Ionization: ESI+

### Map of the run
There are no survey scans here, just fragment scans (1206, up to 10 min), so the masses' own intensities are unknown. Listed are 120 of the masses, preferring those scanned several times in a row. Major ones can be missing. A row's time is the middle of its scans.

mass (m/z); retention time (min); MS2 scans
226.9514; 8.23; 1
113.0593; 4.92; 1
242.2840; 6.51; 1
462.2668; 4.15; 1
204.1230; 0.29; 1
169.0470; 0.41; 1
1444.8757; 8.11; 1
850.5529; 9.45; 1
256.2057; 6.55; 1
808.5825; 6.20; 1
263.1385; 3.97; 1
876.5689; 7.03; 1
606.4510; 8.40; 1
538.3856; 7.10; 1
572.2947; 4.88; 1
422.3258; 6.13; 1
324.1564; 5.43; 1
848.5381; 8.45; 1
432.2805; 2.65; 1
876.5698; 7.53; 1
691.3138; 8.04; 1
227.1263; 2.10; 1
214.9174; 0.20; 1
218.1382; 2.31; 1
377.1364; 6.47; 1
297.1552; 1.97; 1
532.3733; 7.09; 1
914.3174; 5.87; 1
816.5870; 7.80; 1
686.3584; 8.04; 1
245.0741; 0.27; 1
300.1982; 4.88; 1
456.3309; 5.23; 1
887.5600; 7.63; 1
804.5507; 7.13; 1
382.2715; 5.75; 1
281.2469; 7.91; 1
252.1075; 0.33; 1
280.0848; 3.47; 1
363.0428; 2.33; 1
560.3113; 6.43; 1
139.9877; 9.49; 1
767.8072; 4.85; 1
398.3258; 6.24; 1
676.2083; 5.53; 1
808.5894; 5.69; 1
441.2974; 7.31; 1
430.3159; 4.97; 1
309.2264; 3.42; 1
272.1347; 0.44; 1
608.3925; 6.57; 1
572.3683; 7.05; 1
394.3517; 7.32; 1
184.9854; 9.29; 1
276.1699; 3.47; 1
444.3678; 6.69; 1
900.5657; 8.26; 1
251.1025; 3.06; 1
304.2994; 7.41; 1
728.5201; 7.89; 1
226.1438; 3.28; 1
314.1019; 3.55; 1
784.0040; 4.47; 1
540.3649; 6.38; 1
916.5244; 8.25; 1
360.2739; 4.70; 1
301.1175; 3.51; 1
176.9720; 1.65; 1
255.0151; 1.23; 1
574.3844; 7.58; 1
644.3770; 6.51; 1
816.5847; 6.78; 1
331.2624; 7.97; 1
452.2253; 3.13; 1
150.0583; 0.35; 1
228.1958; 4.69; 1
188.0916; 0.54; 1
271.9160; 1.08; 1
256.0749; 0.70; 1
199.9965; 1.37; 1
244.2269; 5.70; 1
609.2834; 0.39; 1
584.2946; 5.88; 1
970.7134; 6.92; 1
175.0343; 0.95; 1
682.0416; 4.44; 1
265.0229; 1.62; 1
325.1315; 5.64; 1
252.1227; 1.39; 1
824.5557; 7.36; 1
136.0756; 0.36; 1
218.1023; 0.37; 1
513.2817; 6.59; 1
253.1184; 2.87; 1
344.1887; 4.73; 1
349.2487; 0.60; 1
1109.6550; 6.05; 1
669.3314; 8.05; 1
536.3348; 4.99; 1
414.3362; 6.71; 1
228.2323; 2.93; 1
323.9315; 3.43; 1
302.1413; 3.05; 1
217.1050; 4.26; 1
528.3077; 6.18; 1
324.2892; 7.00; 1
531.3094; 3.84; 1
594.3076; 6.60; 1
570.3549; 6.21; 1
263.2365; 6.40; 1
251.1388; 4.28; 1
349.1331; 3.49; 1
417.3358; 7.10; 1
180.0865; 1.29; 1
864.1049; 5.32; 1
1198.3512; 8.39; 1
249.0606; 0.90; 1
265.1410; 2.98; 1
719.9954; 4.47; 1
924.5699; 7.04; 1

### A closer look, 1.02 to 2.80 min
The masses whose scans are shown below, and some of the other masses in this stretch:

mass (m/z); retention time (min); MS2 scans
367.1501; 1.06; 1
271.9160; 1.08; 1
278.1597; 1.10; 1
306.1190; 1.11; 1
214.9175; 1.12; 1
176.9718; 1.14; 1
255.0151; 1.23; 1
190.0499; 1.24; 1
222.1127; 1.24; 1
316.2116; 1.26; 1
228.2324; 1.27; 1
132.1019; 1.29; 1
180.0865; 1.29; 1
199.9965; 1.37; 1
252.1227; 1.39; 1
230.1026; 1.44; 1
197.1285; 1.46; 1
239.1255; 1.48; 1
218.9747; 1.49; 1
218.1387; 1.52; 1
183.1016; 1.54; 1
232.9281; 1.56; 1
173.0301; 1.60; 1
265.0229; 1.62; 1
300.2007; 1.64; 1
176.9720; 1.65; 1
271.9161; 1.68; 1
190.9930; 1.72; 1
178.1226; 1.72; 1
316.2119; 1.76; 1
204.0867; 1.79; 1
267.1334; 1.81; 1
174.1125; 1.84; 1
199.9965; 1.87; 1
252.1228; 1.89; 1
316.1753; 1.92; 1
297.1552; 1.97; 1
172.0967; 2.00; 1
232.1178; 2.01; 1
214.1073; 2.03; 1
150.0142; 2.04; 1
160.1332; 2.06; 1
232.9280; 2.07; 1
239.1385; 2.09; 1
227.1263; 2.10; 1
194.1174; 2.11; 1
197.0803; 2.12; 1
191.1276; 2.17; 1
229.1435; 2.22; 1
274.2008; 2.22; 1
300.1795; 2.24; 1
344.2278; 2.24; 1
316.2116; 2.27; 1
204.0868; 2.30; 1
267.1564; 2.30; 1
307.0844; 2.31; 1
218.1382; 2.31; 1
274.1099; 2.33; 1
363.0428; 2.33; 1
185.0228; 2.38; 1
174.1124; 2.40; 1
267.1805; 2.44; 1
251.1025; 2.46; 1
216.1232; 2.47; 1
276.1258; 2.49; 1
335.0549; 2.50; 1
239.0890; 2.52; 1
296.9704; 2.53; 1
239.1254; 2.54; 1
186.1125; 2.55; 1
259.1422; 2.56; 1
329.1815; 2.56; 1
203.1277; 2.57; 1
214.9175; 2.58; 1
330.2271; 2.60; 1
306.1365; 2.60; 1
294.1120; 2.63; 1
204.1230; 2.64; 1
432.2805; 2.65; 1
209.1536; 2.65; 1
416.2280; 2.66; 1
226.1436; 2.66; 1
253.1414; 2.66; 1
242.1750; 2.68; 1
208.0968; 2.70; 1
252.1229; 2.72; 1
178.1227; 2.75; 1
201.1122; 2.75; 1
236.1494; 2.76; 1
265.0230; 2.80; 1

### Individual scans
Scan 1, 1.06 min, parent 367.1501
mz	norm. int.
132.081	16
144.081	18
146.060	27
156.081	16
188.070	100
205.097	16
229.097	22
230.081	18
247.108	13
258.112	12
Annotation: Tentative: 1-beta-D-Glucopyranosyl-L-tryptophan (C17H22N2O7, [M+H]+), NC(Cc1cn(C2OC(CO)C(O)C(O)C2O)c2ccccc12)C(=O)O, or a close isomer. Class: Nucleoside and nucleotide analogues.
Peaks: 132.081: C9H10N+; 144.081: C10H10N+; 146.060: C9H8NO+; 156.081: C11H10N+; 188.070: C11H10NO2+; 229.097: C13H13N2O2+; 230.081: C13H12NO3+; 258.112: C15H16NO3+

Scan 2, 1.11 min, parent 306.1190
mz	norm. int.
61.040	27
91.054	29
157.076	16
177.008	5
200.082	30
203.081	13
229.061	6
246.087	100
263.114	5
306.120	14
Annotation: Small ions: 91.054 C7H7+.

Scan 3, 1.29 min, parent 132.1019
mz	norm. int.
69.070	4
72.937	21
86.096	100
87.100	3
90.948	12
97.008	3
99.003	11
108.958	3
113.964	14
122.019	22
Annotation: Ion C6H14NO2+, likely [M+H]+ of C6H13NO2; structure open. Likely class: Carboxylic acids and derivatives.
Possible structures for C6H13NO2 [M+H]+ (probability): Leucine, CC(C)CC(N)C(=O)O, p=29%; Isoleucine, CCC(C)C(N)C(=O)O, p=12%; Norleucine, CCCCC(N)C(=O)O, p=5%; other, p=54%
Peaks: 69.070: C5H9+ (loss of CH5NO2); 86.096: C5H12N+ (loss of CH2O2)

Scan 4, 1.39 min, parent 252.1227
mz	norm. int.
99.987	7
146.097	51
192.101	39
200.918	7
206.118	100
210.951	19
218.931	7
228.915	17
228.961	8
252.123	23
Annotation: Ion C13H18NO4+, likely [M+H]+ of C13H17NO4; structure open. Likely class: Carboxylic acids and derivatives.
Peaks: 146.097: C10H12N+; 192.101: C11H14NO2+ (loss of C2H4O2); 206.118: C12H16NO2+ (loss of CH2O2); 252.123: C13H18NO4+ (precursor)

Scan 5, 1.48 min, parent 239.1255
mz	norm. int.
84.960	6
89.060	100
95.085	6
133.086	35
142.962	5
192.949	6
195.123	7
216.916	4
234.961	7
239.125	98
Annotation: Small ions: 133.086 C6H13O3+, 95.085 C7H11+, 89.060 C4H9O2+.

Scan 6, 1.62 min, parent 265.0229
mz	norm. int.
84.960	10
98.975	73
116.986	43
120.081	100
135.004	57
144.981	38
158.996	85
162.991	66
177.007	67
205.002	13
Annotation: Reads as calcium adduct ion (CaC7H13O8+). A better scan would help confirm this.

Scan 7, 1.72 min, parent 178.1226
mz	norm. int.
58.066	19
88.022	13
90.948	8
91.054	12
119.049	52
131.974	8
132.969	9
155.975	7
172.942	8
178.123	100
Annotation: Ion C11H16NO+, likely [M+H]+ of C11H15NO; structure open.
Peaks: 58.066: C3H8N+; 91.054: C7H7+ (loss of C4H9NO); 119.049: C8H7O+ (loss of C3H9N); 178.123: C11H16NO+ (precursor)

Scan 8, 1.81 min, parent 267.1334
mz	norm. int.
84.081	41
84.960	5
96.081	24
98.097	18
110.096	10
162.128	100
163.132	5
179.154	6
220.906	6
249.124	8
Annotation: Best formula C13H18N2O4 as [M+H]+; not identified further.
Peaks: 84.081: C5H10N+; 96.081: C6H10N+; 98.097: C6H12N+; 110.096: C7H12N+; 162.128: C11H16N+; 179.154: C11H19N2+ (loss of C2O4); 249.124: C13H17N2O3+ (loss of H2O)

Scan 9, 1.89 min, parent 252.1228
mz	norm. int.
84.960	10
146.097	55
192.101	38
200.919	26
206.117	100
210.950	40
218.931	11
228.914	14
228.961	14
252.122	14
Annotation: Ion C13H18NO4+, likely [M+H]+ of C13H17NO4; structure open. Likely class: Carboxylic acids and derivatives.
Peaks: 146.097: C10H12N+; 192.101: C11H14NO2+ (loss of C2H4O2); 206.117: C12H16NO2+ (loss of CH2O2); 252.122: C13H18NO4+ (precursor)

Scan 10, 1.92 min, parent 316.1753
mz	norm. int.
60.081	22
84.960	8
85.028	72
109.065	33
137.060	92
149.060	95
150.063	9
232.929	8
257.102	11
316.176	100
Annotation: acylcarnitine; CAR 8:2;O2; C15H25NO6; [M+H]+.
Peaks: 60.081: C3H10N+; 85.028: C4H5O2+; 109.065: C7H9O+; 137.060: C8H9O2+; 149.060: C9H9O2+; 257.102: C12H17O6+ (loss of C3H9N); 316.176: C15H26NO6+ (precursor)

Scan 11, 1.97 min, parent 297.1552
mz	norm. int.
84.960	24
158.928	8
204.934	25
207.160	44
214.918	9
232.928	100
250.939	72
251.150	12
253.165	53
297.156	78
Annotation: Losses from the precursor: CO2 to 253.165, CH2O2 to 251.150.

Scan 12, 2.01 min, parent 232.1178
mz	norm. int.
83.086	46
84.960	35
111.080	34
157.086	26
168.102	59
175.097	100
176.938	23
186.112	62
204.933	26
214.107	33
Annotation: Level 3: C10H17NO5 | [M+H]+ | Suberyl glycine or isomer | O=C(O)CCCCCCC(O)=NCC(=O)O. Compound class: Carboxylic acids and derivatives.
Peaks: 83.086: C6H11+; 111.080: C7H11O+; 157.086: C8H13O3+ (loss of C2H5NO2); 168.102: C9H14NO2+ (loss of CH2O2 + H2O); 175.097: C8H15O4+ (loss of C2H3NO); 186.112: C9H16NO3+ (loss of CH2O2); 214.107: C10H16NO4+ (loss of H2O)

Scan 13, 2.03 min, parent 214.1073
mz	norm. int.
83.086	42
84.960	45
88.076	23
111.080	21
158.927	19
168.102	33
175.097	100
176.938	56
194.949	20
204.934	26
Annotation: Comes out with scan 12, and together they fit one molecule, C10H17NO5, as [M+H]+ there and [M+H-H2O]+ here. Suberyl glycine, O=C(O)CCCCCCC(=O)NCC(=O)O; C10H17NO5, [M+H-H2O]+. No standard was run. Likely class: Carboxylic acids and derivatives.
Possible structures for C10H17NO5 [M+H-H2O]+ (probability): Suberyl glycine, O=C(O)CCCCCCC(=O)NCC(=O)O, p=91%; other, p=9%
Peaks: 83.086: C6H11+; 88.076: C4H10NO+; 111.080: C7H11O+; 168.102: C9H14NO2+ (loss of CH2O2); 175.097: C8H15O4+ (loss of C2HN)

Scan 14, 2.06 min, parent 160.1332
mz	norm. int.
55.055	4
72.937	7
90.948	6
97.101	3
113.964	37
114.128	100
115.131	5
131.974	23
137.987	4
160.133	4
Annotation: Ion formula C8H18NO2+; adduct and structure open. Likely class: Carboxylic acids and derivatives.
Peaks: 55.055: C4H7+; 114.128: C7H16N+ (loss of CH2O2); 160.133: C8H18NO2+ (precursor)

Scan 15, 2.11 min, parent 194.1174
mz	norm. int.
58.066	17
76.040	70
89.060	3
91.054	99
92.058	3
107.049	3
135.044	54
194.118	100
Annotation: Ion formula C11H16NO2+; adduct and structure open.
Peaks: 58.066: C3H8N+; 76.040: C2H6NO2+; 91.054: C7H7+; 135.044: C8H7O2+ (loss of C3H9N); 194.118: C11H16NO2+ (precursor)

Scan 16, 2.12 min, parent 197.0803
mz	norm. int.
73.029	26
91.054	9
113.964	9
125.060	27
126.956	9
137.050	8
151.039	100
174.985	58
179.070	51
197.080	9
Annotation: Ion C10H13O4+, likely [M+H]+ of C10H12O4; structure open. Likely class: Organooxygen compounds.
Possible structures for C10H12O4 [M+H]+ (probability): beta-Hydroxypropiovanillone, COc1cc(C(=O)CCO)ccc1O, p=19%; other, p=81%
Peaks: 73.029: C3H5O2+; 91.054: C7H7+; 125.060: C7H9O2+ (loss of C3H4O2); 151.039: C8H7O3+ (loss of C2H6O); 179.070: C10H11O3+ (loss of H2O); 197.080: C10H13O4+ (precursor)

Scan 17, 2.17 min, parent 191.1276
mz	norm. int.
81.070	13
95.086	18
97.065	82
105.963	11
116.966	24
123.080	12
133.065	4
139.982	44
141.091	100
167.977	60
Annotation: Ion C9H19O4+, likely [M+H]+ of C9H18O4; structure open.
Peaks: 81.070: C6H9+; 95.086: C7H11+; 97.065: C6H9O+; 123.080: C8H11O+; 141.091: C8H13O2+

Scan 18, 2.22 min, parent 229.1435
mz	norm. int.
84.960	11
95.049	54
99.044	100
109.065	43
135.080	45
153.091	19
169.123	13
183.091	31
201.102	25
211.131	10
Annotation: Ion C12H21O4+, likely [M+H]+ of C12H20O4; structure open.
Peaks: 95.049: C6H7O+; 99.044: C5H7O2+; 109.065: C7H9O+; 135.080: C9H11O+; 153.091: C9H13O2+ (loss of C3H8O2); 169.123: C10H17O2+ (loss of C2H4O2)

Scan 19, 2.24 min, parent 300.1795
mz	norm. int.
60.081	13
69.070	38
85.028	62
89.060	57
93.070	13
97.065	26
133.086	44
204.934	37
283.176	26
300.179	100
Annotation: Fragments are those of a acylcarnitine. Mass fits CAR 8:2;O, C15H25NO5, as [M+H]+. The places of the oxygens and of any double bond are not determined.
Peaks: 60.081: C3H10N+; 69.070: C5H9+; 85.028: C4H5O2+; 89.060: C4H9O2+; 93.070: C7H9+; 97.065: C6H9O+; 133.086: C6H13O3+; 300.179: C15H26NO5+ (precursor)

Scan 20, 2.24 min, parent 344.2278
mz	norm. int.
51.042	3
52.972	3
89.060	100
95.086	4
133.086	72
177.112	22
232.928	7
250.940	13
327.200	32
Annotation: heptaethylene glycol, OCCOCCOCCOCCOCCOCCOCCO; C14H30O8, [M+NH4]+. No standard was run. Likely class: Organooxygen compounds.
Possible structures for C14H30O8 [M+NH4]+ (probability): heptaethylene glycol, OCCOCCOCCOCCOCCOCCOCCO, p=94%; other, p=6%
Peaks: 89.060: C4H9O2+; 133.086: C6H13O3+; 177.112: C8H17O4+; 327.200: C14H31O8+ (loss of NH3)

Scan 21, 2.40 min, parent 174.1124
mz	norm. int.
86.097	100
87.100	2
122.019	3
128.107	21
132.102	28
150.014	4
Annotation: Ion C8H16NO3+, likely [M+H]+ of C8H15NO3; structure open. Likely class: Carboxylic acids and derivatives.
Possible structures for C8H15NO3 [M+H]+ (probability): N-acetyl-l-leucine, CC(=O)NC(CC(C)C)C(=O)O, p=19%; N-Acetyl-allo-isoleucine, CCC(C)C(NC(C)=O)C(=O)O, p=12%; N-acetyl-d-norleucine, CCCCC(NC(C)=O)C(=O)O, p=10%; other, p=59%
Peaks: 86.097: C5H12N+ (loss of C3H4O3); 128.107: C7H14NO+ (loss of CH2O2); 132.102: C6H14NO2+ (loss of C2H2O)

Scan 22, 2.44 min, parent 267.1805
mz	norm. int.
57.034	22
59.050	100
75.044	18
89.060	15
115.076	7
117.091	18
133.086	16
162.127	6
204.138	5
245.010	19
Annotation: Ion C12H27O6+, likely [M+H]+ of C12H26O6; structure open.
Possible structures for C12H26O6 [M+H]+ (probability): 3-[2-[2-(2-hydroxypropoxy)propoxy]propoxy]propane-1,2-diol, CC(O)COC(C)COC(C)COCC(O)CO, p=16%; CC(CO)OCC(C)OCC(C)OCC(O)CO, p=12%; OCCCOCCCOCCCOCC(O)CO (in silico), p=7%; CC(O)COC(CO)COC(C)COC(C)CO (in silico), p=3%; other, p=62%
Peaks: 57.034: C3H5O+; 59.050: C3H7O+; 75.044: C3H7O2+; 89.060: C4H9O2+; 115.076: C6H11O2+; 117.091: C6H13O2+; 133.086: C6H13O3+

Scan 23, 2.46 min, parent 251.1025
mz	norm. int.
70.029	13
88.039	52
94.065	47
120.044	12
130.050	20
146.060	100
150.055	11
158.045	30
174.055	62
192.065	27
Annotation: C12H14N2O4, [M+H]+, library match (level 2). SMILES CC(=O)NC(CC(=O)c1ccccc1N)C(=O)O.
Peaks: 70.029: C3H4NO+; 88.039: C3H6NO2+; 94.065: C6H8N+; 120.044: C7H6NO+; 130.050: C5H8NO3+; 146.060: C9H8NO+; 150.055: C8H8NO2+; 158.045: C6H8NO4+ (loss of C6H7N); 174.055: C10H8NO2+ (loss of C2H7NO2); 192.065: C10H10NO3+ (loss of C2H5NO)

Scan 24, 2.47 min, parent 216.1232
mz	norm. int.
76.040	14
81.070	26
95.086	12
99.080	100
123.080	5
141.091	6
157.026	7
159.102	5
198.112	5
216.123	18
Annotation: Ion C10H18NO4+, likely [M+H]+ of C10H17NO4; structure open. Likely class: Carboxylic acids and derivatives.
Possible structures for C10H17NO4 [M+H]+ (probability): CC1CCCC(CC(=O)NCC(=O)O)O1 (in silico), p=15%; other, p=85%
Peaks: 76.040: C2H6NO2+; 81.070: C6H9+; 95.086: C7H11+; 99.080: C6H11O+; 123.080: C8H11O+ (loss of C2H7NO3); 141.091: C8H13O2+ (loss of C2H5NO2); 159.102: C8H15O3+ (loss of C2H3NO); 198.112: C10H16NO3+ (loss of H2O); 216.123: C10H18NO4+ (precursor)

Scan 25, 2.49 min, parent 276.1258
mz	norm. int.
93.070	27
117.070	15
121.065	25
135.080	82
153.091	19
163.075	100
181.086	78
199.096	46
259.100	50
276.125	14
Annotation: Ion C12H22NO4S+, likely [M+NH4]+ of C12H18O4S; structure open.
Peaks: 93.070: C7H9+; 117.070: C9H9+; 121.065: C8H9O+; 135.080: C9H11O+; 153.091: C9H13O2+; 163.075: C10H11O2+; 181.086: C10H13O3+; 199.096: C10H15O4+ (loss of C2H7NS); 259.100: C12H19O4S+ (loss of NH3); 276.125: C12H22NO4S+ (precursor)

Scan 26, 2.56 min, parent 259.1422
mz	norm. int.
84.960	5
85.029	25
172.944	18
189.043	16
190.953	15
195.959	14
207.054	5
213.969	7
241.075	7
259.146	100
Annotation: Small ions: 85.029 C4H5O2+.

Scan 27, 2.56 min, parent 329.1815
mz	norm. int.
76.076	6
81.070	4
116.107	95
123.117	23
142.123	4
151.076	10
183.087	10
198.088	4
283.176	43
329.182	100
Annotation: Ion C14H25N4O5+, likely [M+H]+ of C14H24N4O5; structure open.
Possible structures for C14H24N4O5 [M+H]+ (probability): CC(=O)C(NC(=O)C(CC(N)=O)NC(=O)C(C)NC=O)C(C)C, p=10%; other, p=90%
Peaks: 76.076: C3H10NO+; 81.070: C6H9+; 116.107: C6H14NO+; 123.117: C9H15+; 142.123: C8H16NO+; 151.076: C9H11O2+; 183.087: C7H11N4O2+; 283.176: C13H23N4O3+ (loss of CH2O2); 329.182: C14H25N4O5+ (precursor)

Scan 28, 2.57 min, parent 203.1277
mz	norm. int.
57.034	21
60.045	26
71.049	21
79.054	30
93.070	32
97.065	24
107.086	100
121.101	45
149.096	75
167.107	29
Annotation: Ion C10H19O4+, likely [M+H]+ of C10H18O4; structure open.
Peaks: 57.034: C3H5O+; 71.049: C4H7O+; 79.054: C6H7+; 93.070: C7H9+; 97.065: C6H9O+; 107.086: C8H11+; 121.101: C9H13+; 149.096: C10H13O+ (loss of 3 H2O); 167.107: C10H15O2+ (loss of 2 H2O)

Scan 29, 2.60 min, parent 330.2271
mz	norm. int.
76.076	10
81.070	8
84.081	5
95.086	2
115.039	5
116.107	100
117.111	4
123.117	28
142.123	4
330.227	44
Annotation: Ion C17H32NO5+, likely [M+H]+ of C17H31NO5; structure open. Likely class: Fatty Acyls.
Possible structures for C17H31NO5 [M+H]+ (probability): COCCN1C(C)(C)CC(OC(=O)CCCC(=O)O)CC1(C)C (in silico), p=9%; COCCN1C(C)(C)CC(OC(=O)CCC(=O)OC)CC1(C)C (in silico), p=6%; other, p=85%
Peaks: 76.076: C3H10NO+; 81.070: C6H9+; 84.081: C5H10N+; 115.039: C5H7O3+; 116.107: C6H14NO+; 123.117: C9H15+; 142.123: C8H16NO+; 330.227: C17H32NO5+ (precursor)

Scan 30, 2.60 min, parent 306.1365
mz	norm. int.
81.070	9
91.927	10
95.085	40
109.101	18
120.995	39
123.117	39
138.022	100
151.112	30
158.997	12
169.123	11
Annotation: Ion formula C13H24NO5S+; adduct and structure open.
Peaks: 81.070: C6H9+; 95.085: C7H11+; 109.101: C8H13+; 120.995: C3H5O3S+; 123.117: C9H15+; 138.022: C3H8NO3S+; 151.112: C10H15O+; 169.123: C10H17O2+

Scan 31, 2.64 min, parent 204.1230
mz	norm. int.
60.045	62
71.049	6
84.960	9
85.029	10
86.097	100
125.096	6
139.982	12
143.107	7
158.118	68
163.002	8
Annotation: Ion formula C9H18NO4+; adduct and structure open. Likely class: Carboxylic acids and derivatives.
Peaks: 60.045: C2H6NO+; 71.049: C4H7O+; 85.029: C4H5O2+; 86.097: C5H12N+; 125.096: C8H13O+ (loss of CH5NO3); 143.107: C8H15O2+ (loss of CH3NO2); 158.118: C8H16NO2+ (loss of CH2O2)

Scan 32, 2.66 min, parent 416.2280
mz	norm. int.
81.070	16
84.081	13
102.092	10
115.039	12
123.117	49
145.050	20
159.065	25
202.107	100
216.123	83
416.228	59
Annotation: Ion C20H34NO8+, likely [M+H]+ of C20H33NO8; structure open.
Peaks: 81.070: C6H9+; 84.081: C5H10N+; 102.092: C5H12NO+; 115.039: C5H7O3+; 123.117: C9H15+; 145.050: C6H9O4+; 159.065: C7H11O4+; 202.107: C9H16NO4+; 216.123: C10H18NO4+; 416.228: C20H34NO8+ (precursor)

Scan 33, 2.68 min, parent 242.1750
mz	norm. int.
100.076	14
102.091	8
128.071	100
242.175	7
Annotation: Ion formula C13H24NO3+; adduct and structure open.
Peaks: 100.076: C5H10NO+; 102.091: C5H12NO+; 128.071: C6H10NO2+; 242.175: C13H24NO3+ (precursor)

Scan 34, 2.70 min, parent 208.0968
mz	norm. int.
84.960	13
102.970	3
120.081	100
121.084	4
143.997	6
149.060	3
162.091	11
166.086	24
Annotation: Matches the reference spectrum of N-acetylphenylalanine. Formula C11H13NO3, ion [M+H]+, structure CC(=O)NC(Cc1ccccc1)C(=O)O. Belongs to Organic acids and derivatives > Carboxylic acids and derivatives.
Peaks: 120.081: C8H10N+ phenylalanine immonium; 149.060: C9H9O2+ (loss of C2H5NO); 162.091: C10H12NO+ (loss of CH2O2); 166.086: C9H12NO2+ (loss of C2H2O)

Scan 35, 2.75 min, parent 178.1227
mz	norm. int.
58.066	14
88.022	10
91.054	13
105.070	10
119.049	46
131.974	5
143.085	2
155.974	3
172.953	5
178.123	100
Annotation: Ion formula C11H16NO+; adduct and structure open.
Possible structures for C11H16NO [M]+ (probability): (3-formylphenyl)methyl-trimethylazanium, C[N+](C)(C)Cc1cccc(C=O)c1, p=34%; (2-formylphenyl)methyl-trimethylazanium, C[N+](C)(C)Cc1ccccc1C=O, p=27%; trimethyl(phenacyl)azanium, C[N+](C)(C)CC(=O)c1ccccc1, p=16%; (4-formylphenyl)methyl-trimethylazanium, C[N+](C)(C)Cc1ccc(C=O)cc1, p=4%; other, p=19%
Peaks: 58.066: C3H8N+; 91.054: C7H7+ (loss of C4H9NO); 105.070: C8H9+ (loss of C3H7NO); 119.049: C8H7O+ (loss of C3H9N); 143.085: C11H11+ (loss of H2O + NH3); 178.123: C11H16NO+ (precursor)

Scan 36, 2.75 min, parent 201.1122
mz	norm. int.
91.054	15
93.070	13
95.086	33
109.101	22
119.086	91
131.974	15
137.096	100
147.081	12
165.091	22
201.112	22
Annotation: Ion formula C10H17O4+; adduct and structure open. May be an in-source fragment.
Peaks: 91.054: C7H7+; 93.070: C7H9+; 95.086: C7H11+; 109.101: C8H13+ (loss of C2H4O4); 119.086: C9H11+; 137.096: C9H13O+ (loss of CH2O2 + H2O); 147.081: C10H11O+ (loss of 3 H2O); 165.091: C10H13O2+ (loss of 2 H2O); 201.112: C10H17O4+ (precursor)

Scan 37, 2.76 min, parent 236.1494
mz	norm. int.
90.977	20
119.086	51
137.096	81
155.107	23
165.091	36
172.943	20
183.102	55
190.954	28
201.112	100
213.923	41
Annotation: [M+NH4]+ of C10H18O5; a weak lead is Hydroxysebacic acid, O=C(O)CCCCCCC(O)CC(=O)O or something close to it.
Possible structures for C10H18O5 [M+NH4]+ (probability): Hydroxysebacic acid, O=C(O)CCCCCCC(O)CC(=O)O, p=44%; 2-Hydroxydecanedioic acid, O=C(O)CCCCCCCC(O)C(=O)O, p=5%; 5-Hydroxysebacate, O=C(O)CCCCC(O)CCCC(=O)O, p=5%; 4-hydroxydecanedioic acid, O=C(O)CCCCCC(O)CCC(=O)O, p=4%; other, p=42%
Peaks: 119.086: C9H11+; 137.096: C9H13O+; 155.107: C9H15O2+; 165.091: C10H13O2+; 183.102: C10H15O3+ (loss of 2 H2O + NH3); 201.112: C10H17O4+ (loss of H2O + NH3)

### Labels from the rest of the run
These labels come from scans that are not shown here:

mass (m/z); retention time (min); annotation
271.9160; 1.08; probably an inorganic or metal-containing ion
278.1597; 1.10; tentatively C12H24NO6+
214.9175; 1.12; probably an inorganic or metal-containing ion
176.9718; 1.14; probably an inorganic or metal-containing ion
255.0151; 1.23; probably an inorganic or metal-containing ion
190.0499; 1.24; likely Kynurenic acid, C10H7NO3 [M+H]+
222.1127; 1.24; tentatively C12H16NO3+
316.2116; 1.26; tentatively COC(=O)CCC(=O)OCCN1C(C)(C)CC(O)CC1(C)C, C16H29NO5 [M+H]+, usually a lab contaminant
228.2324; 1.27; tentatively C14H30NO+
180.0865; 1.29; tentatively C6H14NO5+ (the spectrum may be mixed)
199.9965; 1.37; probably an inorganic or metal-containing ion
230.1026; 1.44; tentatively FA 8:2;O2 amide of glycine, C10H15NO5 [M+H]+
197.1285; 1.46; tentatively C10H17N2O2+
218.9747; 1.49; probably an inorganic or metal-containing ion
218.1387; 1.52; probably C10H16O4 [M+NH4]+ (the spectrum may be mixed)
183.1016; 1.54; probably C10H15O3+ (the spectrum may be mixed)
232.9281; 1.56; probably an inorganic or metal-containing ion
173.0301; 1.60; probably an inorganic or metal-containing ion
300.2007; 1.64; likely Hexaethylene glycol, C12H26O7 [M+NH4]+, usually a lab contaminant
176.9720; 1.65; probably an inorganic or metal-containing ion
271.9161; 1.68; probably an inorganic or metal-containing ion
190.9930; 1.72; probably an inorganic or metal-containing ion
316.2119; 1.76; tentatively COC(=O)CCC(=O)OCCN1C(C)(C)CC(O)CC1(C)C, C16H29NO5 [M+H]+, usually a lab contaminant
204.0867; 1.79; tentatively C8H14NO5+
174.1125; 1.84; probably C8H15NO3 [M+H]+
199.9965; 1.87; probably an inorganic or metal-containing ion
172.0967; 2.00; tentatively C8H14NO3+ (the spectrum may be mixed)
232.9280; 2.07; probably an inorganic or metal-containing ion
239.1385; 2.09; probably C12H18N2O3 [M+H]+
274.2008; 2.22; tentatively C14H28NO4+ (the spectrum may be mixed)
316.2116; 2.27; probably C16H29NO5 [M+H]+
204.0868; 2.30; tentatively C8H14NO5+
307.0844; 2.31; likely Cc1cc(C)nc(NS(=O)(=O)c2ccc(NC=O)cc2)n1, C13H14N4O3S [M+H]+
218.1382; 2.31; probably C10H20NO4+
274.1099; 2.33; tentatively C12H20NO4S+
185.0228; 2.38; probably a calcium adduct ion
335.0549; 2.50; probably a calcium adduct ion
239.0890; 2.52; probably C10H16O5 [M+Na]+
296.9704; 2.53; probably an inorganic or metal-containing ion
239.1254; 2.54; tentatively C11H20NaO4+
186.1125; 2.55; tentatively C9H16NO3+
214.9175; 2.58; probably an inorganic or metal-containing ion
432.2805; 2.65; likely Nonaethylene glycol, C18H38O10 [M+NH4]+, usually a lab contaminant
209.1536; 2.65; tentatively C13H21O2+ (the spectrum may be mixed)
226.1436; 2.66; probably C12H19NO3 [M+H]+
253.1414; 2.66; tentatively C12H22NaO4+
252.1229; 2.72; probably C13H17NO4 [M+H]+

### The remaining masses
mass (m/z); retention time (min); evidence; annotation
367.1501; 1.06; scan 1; tentatively 1-beta-D-Glucopyranosyl-L-tryptophan or an isomer, C17H22N2O7 [M+H]+
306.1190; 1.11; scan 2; unknown
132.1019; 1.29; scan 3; probably C6H13NO2 [M+H]+
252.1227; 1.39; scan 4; probably C13H17NO4 [M+H]+
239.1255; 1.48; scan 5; unknown
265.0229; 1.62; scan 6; probably a calcium adduct ion
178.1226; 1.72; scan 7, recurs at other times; probably C11H15NO [M+H]+ (perhaps background, or a peak's tail)
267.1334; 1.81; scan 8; probably C13H18N2O4 [M+H]+
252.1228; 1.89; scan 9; probably C13H17NO4 [M+H]+
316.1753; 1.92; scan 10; CAR 8:2;O2, C15H25NO6 [M+H]+
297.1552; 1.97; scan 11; unknown
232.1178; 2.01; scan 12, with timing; probably [M+H]+ of the molecule that gives 214.1073 (Suberyl glycine)
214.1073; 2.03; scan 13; Suberyl glycine, C10H17NO5 [M+H-H2O]+
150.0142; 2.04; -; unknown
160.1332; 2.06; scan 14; C8H18NO2+
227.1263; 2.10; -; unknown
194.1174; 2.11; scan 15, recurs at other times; C11H16NO2+ (perhaps background, or a peak's tail)
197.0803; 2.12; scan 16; probably C10H12O4 [M+H]+
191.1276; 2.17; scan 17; probably C9H18O4 [M+H]+
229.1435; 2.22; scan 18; probably C12H20O4 [M+H]+
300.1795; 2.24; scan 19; CAR 8:2;O, C15H25NO5 [M+H]+
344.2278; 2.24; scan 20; heptaethylene glycol, C14H30O8 [M+NH4]+, usually a lab contaminant
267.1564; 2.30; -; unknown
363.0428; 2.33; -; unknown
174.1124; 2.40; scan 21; probably C8H15NO3 [M+H]+
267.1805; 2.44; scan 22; probably C12H26O6 [M+H]+
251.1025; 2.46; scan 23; putatively CC(=O)NC(CC(=O)c1ccccc1N)C(=O)O, C12H14N2O4 [M+H]+
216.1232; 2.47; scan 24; probably C10H17NO4 [M+H]+
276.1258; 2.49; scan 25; probably C12H18O4S [M+NH4]+
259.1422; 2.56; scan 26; unknown
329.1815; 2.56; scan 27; probably C14H24N4O5 [M+H]+
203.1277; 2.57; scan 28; probably C10H18O4 [M+H]+
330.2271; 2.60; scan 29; probably C17H31NO5 [M+H]+
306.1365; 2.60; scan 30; C13H24NO5S+
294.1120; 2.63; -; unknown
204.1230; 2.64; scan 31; C9H18NO4+
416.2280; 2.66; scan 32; probably C20H33NO8 [M+H]+
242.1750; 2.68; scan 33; C13H24NO3+
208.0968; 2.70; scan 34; putatively N-acetylphenylalanine, C11H13NO3 [M+H]+
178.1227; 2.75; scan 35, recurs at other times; C11H16NO+ (perhaps background, or a peak's tail)
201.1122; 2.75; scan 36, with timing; probably [M+H-H2O]+ of the molecule that gives 236.1494 (tentatively Hydroxysebacic acid or an isomer)
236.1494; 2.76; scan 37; tentatively Hydroxysebacic acid or an isomer, C10H18O5 [M+NH4]+
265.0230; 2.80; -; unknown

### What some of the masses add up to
- At 2.03 min, 2 masses probably come from one molecule, Suberyl glycine (C10H17NO5): 214.1073 [M+H-H2O]+ and 232.1178 [M+H]+.
- At 2.76 min, 2 masses probably come from one molecule, tentatively Hydroxysebacic acid or an isomer (C10H18O5): 236.1494 [M+NH4]+ and 201.1122 [M+H-H2O]+.